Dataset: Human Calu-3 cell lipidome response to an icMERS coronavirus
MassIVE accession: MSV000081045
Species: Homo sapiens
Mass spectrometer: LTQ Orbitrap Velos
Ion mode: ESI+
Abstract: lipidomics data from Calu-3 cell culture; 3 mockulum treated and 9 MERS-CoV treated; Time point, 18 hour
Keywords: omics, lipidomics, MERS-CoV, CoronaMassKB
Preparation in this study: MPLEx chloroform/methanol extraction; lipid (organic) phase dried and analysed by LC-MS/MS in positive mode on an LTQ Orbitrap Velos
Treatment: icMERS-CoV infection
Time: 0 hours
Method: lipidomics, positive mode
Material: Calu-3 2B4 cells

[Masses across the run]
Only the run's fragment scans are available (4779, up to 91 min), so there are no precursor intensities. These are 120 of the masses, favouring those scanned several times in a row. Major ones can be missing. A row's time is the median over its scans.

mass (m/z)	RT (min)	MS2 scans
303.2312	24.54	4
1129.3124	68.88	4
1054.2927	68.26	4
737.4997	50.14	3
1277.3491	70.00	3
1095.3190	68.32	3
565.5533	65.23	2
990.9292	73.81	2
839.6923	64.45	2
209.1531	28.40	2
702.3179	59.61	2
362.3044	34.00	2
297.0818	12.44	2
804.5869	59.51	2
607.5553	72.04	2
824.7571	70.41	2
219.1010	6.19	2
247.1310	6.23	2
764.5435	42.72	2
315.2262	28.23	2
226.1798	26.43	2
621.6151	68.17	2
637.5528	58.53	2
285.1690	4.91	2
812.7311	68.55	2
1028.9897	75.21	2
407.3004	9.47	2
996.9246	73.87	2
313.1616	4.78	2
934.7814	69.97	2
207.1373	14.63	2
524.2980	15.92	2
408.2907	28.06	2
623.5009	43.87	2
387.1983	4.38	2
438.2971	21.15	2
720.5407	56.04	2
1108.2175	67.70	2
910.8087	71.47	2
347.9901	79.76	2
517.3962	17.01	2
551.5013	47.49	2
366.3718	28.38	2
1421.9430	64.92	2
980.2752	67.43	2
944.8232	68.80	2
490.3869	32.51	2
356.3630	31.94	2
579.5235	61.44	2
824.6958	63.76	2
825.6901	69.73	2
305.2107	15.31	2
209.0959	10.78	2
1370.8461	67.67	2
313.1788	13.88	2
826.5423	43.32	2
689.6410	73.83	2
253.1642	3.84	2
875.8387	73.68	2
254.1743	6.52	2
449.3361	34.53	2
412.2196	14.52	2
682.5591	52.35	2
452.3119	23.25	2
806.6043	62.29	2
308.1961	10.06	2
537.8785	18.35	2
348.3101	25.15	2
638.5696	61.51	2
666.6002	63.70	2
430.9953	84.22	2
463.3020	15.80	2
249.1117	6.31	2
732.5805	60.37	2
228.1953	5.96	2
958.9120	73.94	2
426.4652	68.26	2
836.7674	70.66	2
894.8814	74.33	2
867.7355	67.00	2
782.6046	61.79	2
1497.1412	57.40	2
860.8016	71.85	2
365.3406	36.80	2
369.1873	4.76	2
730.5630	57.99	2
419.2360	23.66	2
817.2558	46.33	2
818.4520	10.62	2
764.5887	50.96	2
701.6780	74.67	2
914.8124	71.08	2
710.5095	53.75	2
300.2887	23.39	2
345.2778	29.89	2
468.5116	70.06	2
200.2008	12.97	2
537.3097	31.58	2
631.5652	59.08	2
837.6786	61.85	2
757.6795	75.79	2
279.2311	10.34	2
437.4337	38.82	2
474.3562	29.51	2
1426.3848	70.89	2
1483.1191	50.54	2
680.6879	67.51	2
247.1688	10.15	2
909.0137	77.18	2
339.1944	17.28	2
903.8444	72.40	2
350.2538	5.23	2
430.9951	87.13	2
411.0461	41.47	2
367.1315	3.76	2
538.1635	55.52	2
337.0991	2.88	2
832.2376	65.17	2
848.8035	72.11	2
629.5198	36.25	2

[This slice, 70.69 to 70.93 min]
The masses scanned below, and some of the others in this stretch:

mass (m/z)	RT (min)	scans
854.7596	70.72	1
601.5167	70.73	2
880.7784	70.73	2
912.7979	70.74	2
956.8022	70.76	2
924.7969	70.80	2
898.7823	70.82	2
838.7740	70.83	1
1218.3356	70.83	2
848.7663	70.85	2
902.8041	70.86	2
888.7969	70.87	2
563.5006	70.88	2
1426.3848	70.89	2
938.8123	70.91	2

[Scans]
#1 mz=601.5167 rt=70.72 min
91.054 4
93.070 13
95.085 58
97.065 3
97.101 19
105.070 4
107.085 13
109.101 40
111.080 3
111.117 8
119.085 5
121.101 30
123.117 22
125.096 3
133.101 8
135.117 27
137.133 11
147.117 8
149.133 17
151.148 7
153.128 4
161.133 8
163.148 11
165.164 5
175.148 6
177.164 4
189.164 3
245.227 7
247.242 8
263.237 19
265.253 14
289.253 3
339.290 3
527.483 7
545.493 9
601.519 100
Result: Best ion formula, uncertain: C39H69O4+. Estimated probability 0.85.
Peak formulas, by exact mass: 601.519: C39H69O4+ (precursor); 545.493: C36H65O3+; 527.483: C36H63O2+; 339.290: C21H39O3+; 289.253: C20H33O+; 265.253: C18H33O+; 263.237: C18H31O+; 247.242: C18H31+; 245.227: C18H29+; 189.164: C14H21+; 177.164: C13H21+; 175.148: C13H19+; 165.164: C12H21+; 163.148: C12H19+; 161.133: C12H17+; 153.128: C10H17O+; 151.148: C11H19+; 149.133: C11H17+; 147.117: C11H15+; 137.133: C10H17+; 135.117: C10H15+; 133.101: C10H13+; 125.096: C8H13O+; 123.117: C9H15+; 121.101: C9H13+; 119.085: C9H11+; 111.117: C8H15+; 111.080: C7H11O+; 109.101: C8H13+; 107.085: C8H11+; 105.070: C8H9+; 97.101: C7H13+; 97.065: C6H9O+; 95.085: C7H11+; 93.070: C7H9+; 91.054: C7H7+

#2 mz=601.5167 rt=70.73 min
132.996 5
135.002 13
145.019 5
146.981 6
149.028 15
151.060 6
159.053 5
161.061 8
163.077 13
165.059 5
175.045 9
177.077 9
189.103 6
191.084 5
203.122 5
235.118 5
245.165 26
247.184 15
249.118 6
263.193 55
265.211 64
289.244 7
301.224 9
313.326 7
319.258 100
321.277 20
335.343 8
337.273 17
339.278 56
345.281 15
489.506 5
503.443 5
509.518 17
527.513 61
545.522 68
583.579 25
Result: Best ion formula, uncertain: C39H69O4+. A better scan would help confirm this. Some main peaks are unassigned, so the spectrum may be mixed.

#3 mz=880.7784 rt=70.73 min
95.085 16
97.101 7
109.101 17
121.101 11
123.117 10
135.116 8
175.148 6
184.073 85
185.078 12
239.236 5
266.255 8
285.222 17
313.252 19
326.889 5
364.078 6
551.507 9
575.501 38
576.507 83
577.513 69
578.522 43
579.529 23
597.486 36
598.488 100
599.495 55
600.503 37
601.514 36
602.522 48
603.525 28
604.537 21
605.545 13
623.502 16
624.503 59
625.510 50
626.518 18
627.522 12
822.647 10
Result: By mass alone: 135.116 C10H15+, 123.117 C9H15+, 121.101 C9H13+, 109.101 C8H13+, 97.101 C7H13+, 95.085 C7H11+. No confident formula. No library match.

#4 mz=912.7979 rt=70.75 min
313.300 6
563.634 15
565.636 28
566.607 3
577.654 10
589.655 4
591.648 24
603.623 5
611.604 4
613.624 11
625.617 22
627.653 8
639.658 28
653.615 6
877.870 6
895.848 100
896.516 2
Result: Best ion formula, uncertain: C58H106NO6+.

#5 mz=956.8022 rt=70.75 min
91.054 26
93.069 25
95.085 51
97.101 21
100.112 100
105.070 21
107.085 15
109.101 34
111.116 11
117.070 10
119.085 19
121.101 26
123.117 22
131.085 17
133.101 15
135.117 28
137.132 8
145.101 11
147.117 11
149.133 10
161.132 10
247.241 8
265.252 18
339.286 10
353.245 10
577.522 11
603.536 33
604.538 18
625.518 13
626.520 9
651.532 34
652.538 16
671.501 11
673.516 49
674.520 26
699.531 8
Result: By mass alone: 161.132 C12H17+, 149.133 C11H17+, 147.117 C11H15+, 145.101 C11H13+, 137.132 C10H17+, 135.117 C10H15+, 133.101 C10H13+, 131.085 C10H11+, 123.117 C9H15+, 121.101 C9H13+, 119.085 C9H11+, 117.070 C9H9+, 111.116 C8H15+, 109.101 C8H13+, 107.085 C8H11+, 105.070 C8H9+, 100.112 C6H14N+, 97.101 C7H13+, 95.085 C7H11+, 93.069 C7H9+, 91.054 C7H7+. No confident formula. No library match.

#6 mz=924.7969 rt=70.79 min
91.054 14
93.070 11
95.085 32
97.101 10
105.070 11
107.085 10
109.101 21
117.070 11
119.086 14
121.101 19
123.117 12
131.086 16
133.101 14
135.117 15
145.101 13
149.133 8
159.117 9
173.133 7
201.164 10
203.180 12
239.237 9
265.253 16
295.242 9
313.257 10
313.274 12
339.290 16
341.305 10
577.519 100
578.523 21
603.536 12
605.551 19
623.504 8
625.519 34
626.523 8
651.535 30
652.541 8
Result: Lipid: TG 56:6 (C59H102O6, [M+NH4]+).
Peak formulas, by exact mass: 651.535: C43H71O4+; 625.519: C41H69O4+; 623.504: C41H67O4+; 605.551: C39H73O4+; 603.536: C39H71O4+; 577.519: C37H69O4+; 341.305: C21H41O3+; 339.290: C21H39O3+; 313.274: C19H37O3+; 295.242: C22H31+; 265.253: C18H33O+; 239.237: C16H31O+; 203.180: C15H23+; 201.164: C15H21+; 173.133: C13H17+; 159.117: C12H15+; 149.133: C11H17+; 145.101: C11H13+; 135.117: C10H15+; 133.101: C10H13+; 131.086: C10H11+; 123.117: C9H15+; 121.101: C9H13+; 119.086: C9H11+; 117.070: C9H9+; 109.101: C8H13+; 107.085: C8H11+; 105.070: C8H9+; 97.101: C7H13+; 95.085: C7H11+; 93.070: C7H9+; 91.054: C7H7+

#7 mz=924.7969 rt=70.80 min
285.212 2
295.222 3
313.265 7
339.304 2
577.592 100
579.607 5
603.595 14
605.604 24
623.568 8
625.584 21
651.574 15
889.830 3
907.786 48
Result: Best ion formula, uncertain: C59H106NO6+.
Peak formulas, by exact mass: 651.574: C44H75O3+; 605.604: C44H77+; 579.607: C39H79O2+; 577.592: C39H77O2+

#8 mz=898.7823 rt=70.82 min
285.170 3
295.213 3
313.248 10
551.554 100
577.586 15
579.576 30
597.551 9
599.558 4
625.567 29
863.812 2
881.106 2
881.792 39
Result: Best ion formula, uncertain: C57H104NO6+. Estimated probability 0.84.
Peak formulas, by exact mass: 579.576: C41H73N+•; 551.554: C40H71+

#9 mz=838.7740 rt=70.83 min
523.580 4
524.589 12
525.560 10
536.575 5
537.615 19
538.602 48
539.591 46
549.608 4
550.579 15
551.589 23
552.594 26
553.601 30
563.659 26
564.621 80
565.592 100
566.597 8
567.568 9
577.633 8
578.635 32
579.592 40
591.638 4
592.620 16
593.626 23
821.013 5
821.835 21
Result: Best ion formula, uncertain: C52H102NO6+. What was isolated is the M+2 isotope of that ion.

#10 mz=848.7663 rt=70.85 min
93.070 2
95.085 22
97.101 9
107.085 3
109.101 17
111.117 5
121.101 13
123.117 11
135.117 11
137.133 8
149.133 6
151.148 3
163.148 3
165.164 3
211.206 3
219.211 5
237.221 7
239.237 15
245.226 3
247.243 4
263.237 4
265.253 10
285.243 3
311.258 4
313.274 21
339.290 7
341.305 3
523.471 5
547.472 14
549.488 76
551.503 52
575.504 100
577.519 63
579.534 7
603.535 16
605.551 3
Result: triacylglycerol; TG 50:2; C53H98O6; [M+NH4]+.
Peak formulas, by exact mass: 603.535: C39H71O4+; 579.534: C37H71O4+; 577.519: C37H69O4+; 575.504: C37H67O4+; 551.503: C35H67O4+; 549.488: C35H65O4+; 547.472: C35H63O4+; 523.471: C33H63O4+; 339.290: C21H39O3+; 313.274: C19H37O3+; 311.258: C19H35O3+; 265.253: C18H33O+; 247.243: C18H31+; 239.237: C16H31O+; 237.221: C16H29O+; 219.211: C16H27+; 149.133: C11H17+; 137.133: C10H17+; 135.117: C10H15+; 123.117: C9H15+; 121.101: C9H13+; 111.117: C8H15+; 109.101: C8H13+; 97.101: C7H13+; 95.085: C7H11+

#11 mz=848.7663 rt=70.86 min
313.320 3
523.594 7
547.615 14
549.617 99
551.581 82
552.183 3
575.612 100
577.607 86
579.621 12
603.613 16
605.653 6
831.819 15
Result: Best ion formula, uncertain: C53H102NO6+. A better scan would help confirm this.

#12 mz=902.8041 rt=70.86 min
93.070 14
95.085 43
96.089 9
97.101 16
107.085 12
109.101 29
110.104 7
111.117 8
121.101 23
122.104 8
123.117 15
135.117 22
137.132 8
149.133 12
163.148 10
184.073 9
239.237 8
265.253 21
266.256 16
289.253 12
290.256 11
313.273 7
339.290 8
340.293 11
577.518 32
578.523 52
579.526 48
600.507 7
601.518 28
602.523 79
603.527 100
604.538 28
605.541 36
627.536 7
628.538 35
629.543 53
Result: By mass alone: 163.148 C12H19+, 149.133 C11H17+, 137.132 C10H17+, 135.117 C10H15+, 123.117 C9H15+, 121.101 C9H13+, 111.117 C8H15+, 109.101 C8H13+, 107.085 C8H11+, 97.101 C7H13+, 95.085 C7H11+, 93.070 C7H9+. No confident formula. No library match.

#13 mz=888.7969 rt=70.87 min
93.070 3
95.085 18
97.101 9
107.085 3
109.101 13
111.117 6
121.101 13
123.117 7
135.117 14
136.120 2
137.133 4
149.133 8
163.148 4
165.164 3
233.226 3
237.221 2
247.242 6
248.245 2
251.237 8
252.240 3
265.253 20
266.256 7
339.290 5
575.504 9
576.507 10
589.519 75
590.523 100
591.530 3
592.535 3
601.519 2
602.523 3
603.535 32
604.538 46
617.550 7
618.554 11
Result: Lipid: TG 53:3 (C56H102O6, [M+NH4]+).
Peak formulas, by exact mass: 617.550: C40H73O4+; 603.535: C39H71O4+; 589.519: C38H69O4+; 575.504: C37H67O4+; 339.290: C21H39O3+; 265.253: C18H33O+; 251.237: C17H31O+; 247.242: C18H31+; 149.133: C11H17+; 137.133: C10H17+; 135.117: C10H15+; 123.117: C9H15+; 121.101: C9H13+; 111.117: C8H15+; 109.101: C8H13+; 97.101: C7H13+; 95.085: C7H11+

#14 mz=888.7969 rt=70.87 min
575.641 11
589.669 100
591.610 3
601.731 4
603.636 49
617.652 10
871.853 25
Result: Best ion formula, uncertain: C56H106NO6+. A better scan would help confirm this.

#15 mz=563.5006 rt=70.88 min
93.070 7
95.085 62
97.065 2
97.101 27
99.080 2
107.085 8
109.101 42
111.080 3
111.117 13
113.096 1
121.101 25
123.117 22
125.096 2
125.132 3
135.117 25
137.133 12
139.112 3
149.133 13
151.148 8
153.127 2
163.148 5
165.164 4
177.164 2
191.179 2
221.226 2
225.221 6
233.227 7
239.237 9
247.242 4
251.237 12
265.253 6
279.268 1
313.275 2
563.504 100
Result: Best ion formula, uncertain: C36H67O4+.
Peak formulas, by exact mass: 563.504: C36H67O4+ (precursor); 265.253: C18H33O+; 251.237: C17H31O+; 247.242: C18H31+; 239.237: C16H31O+; 233.227: C17H29+; 225.221: C15H29O+; 165.164: C12H21+; 163.148: C12H19+; 151.148: C11H19+; 149.133: C11H17+; 139.112: C9H15O+; 137.133: C10H17+; 135.117: C10H15+; 125.132: C9H17+; 123.117: C9H15+; 121.101: C9H13+; 111.117: C8H15+; 111.080: C7H11O+; 109.101: C8H13+; 107.085: C8H11+; 97.101: C7H13+; 95.085: C7H11+; 93.070: C7H9+

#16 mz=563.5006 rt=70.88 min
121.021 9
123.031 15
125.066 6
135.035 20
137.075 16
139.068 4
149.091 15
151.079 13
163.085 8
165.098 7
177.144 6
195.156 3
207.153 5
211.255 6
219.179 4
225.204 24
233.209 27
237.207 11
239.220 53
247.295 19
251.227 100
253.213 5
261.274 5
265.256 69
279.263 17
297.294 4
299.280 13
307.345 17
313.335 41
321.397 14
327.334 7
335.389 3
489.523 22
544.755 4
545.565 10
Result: Ion formula C36H67O4+; adduct and structure open. A better scan would help confirm this.

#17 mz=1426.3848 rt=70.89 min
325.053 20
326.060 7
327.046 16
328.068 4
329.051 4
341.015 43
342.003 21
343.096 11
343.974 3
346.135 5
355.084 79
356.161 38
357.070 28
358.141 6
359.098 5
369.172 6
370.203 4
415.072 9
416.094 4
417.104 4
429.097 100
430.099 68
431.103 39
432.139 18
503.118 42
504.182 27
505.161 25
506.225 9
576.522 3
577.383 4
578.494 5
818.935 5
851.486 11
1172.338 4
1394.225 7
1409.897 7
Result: Reads as siloxane background ion. A better scan would help confirm this. Estimated probability 0.93.

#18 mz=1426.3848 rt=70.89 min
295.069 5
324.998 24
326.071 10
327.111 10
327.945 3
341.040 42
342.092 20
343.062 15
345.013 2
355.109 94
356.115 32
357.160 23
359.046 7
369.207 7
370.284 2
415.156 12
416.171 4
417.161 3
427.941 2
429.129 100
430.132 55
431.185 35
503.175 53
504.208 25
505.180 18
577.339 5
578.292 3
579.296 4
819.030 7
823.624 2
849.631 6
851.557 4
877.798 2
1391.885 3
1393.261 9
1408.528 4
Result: Reads as siloxane background ion. A better scan would help confirm this. Estimated probability 0.93.

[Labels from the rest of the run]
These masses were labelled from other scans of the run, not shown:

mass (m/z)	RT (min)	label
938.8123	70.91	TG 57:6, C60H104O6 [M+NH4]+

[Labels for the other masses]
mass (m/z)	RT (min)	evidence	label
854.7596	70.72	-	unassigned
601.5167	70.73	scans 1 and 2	tentatively C39H69O4+
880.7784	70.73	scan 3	unassigned
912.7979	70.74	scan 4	tentatively C58H106NO6+
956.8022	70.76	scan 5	unassigned
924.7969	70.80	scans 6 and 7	TG 56:6, C59H102O6 [M+NH4]+
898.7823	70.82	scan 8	tentatively C57H104NO6+
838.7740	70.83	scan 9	perhaps an isotope peak of C52H102NO6+
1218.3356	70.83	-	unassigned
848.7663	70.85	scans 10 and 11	TG 50:2, C53H98O6 [M+NH4]+
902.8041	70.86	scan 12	unassigned
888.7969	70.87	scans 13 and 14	TG 53:3, C56H102O6 [M+NH4]+
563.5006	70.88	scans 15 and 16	tentatively C36H67O4+
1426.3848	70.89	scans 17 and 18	probably a siloxane background ion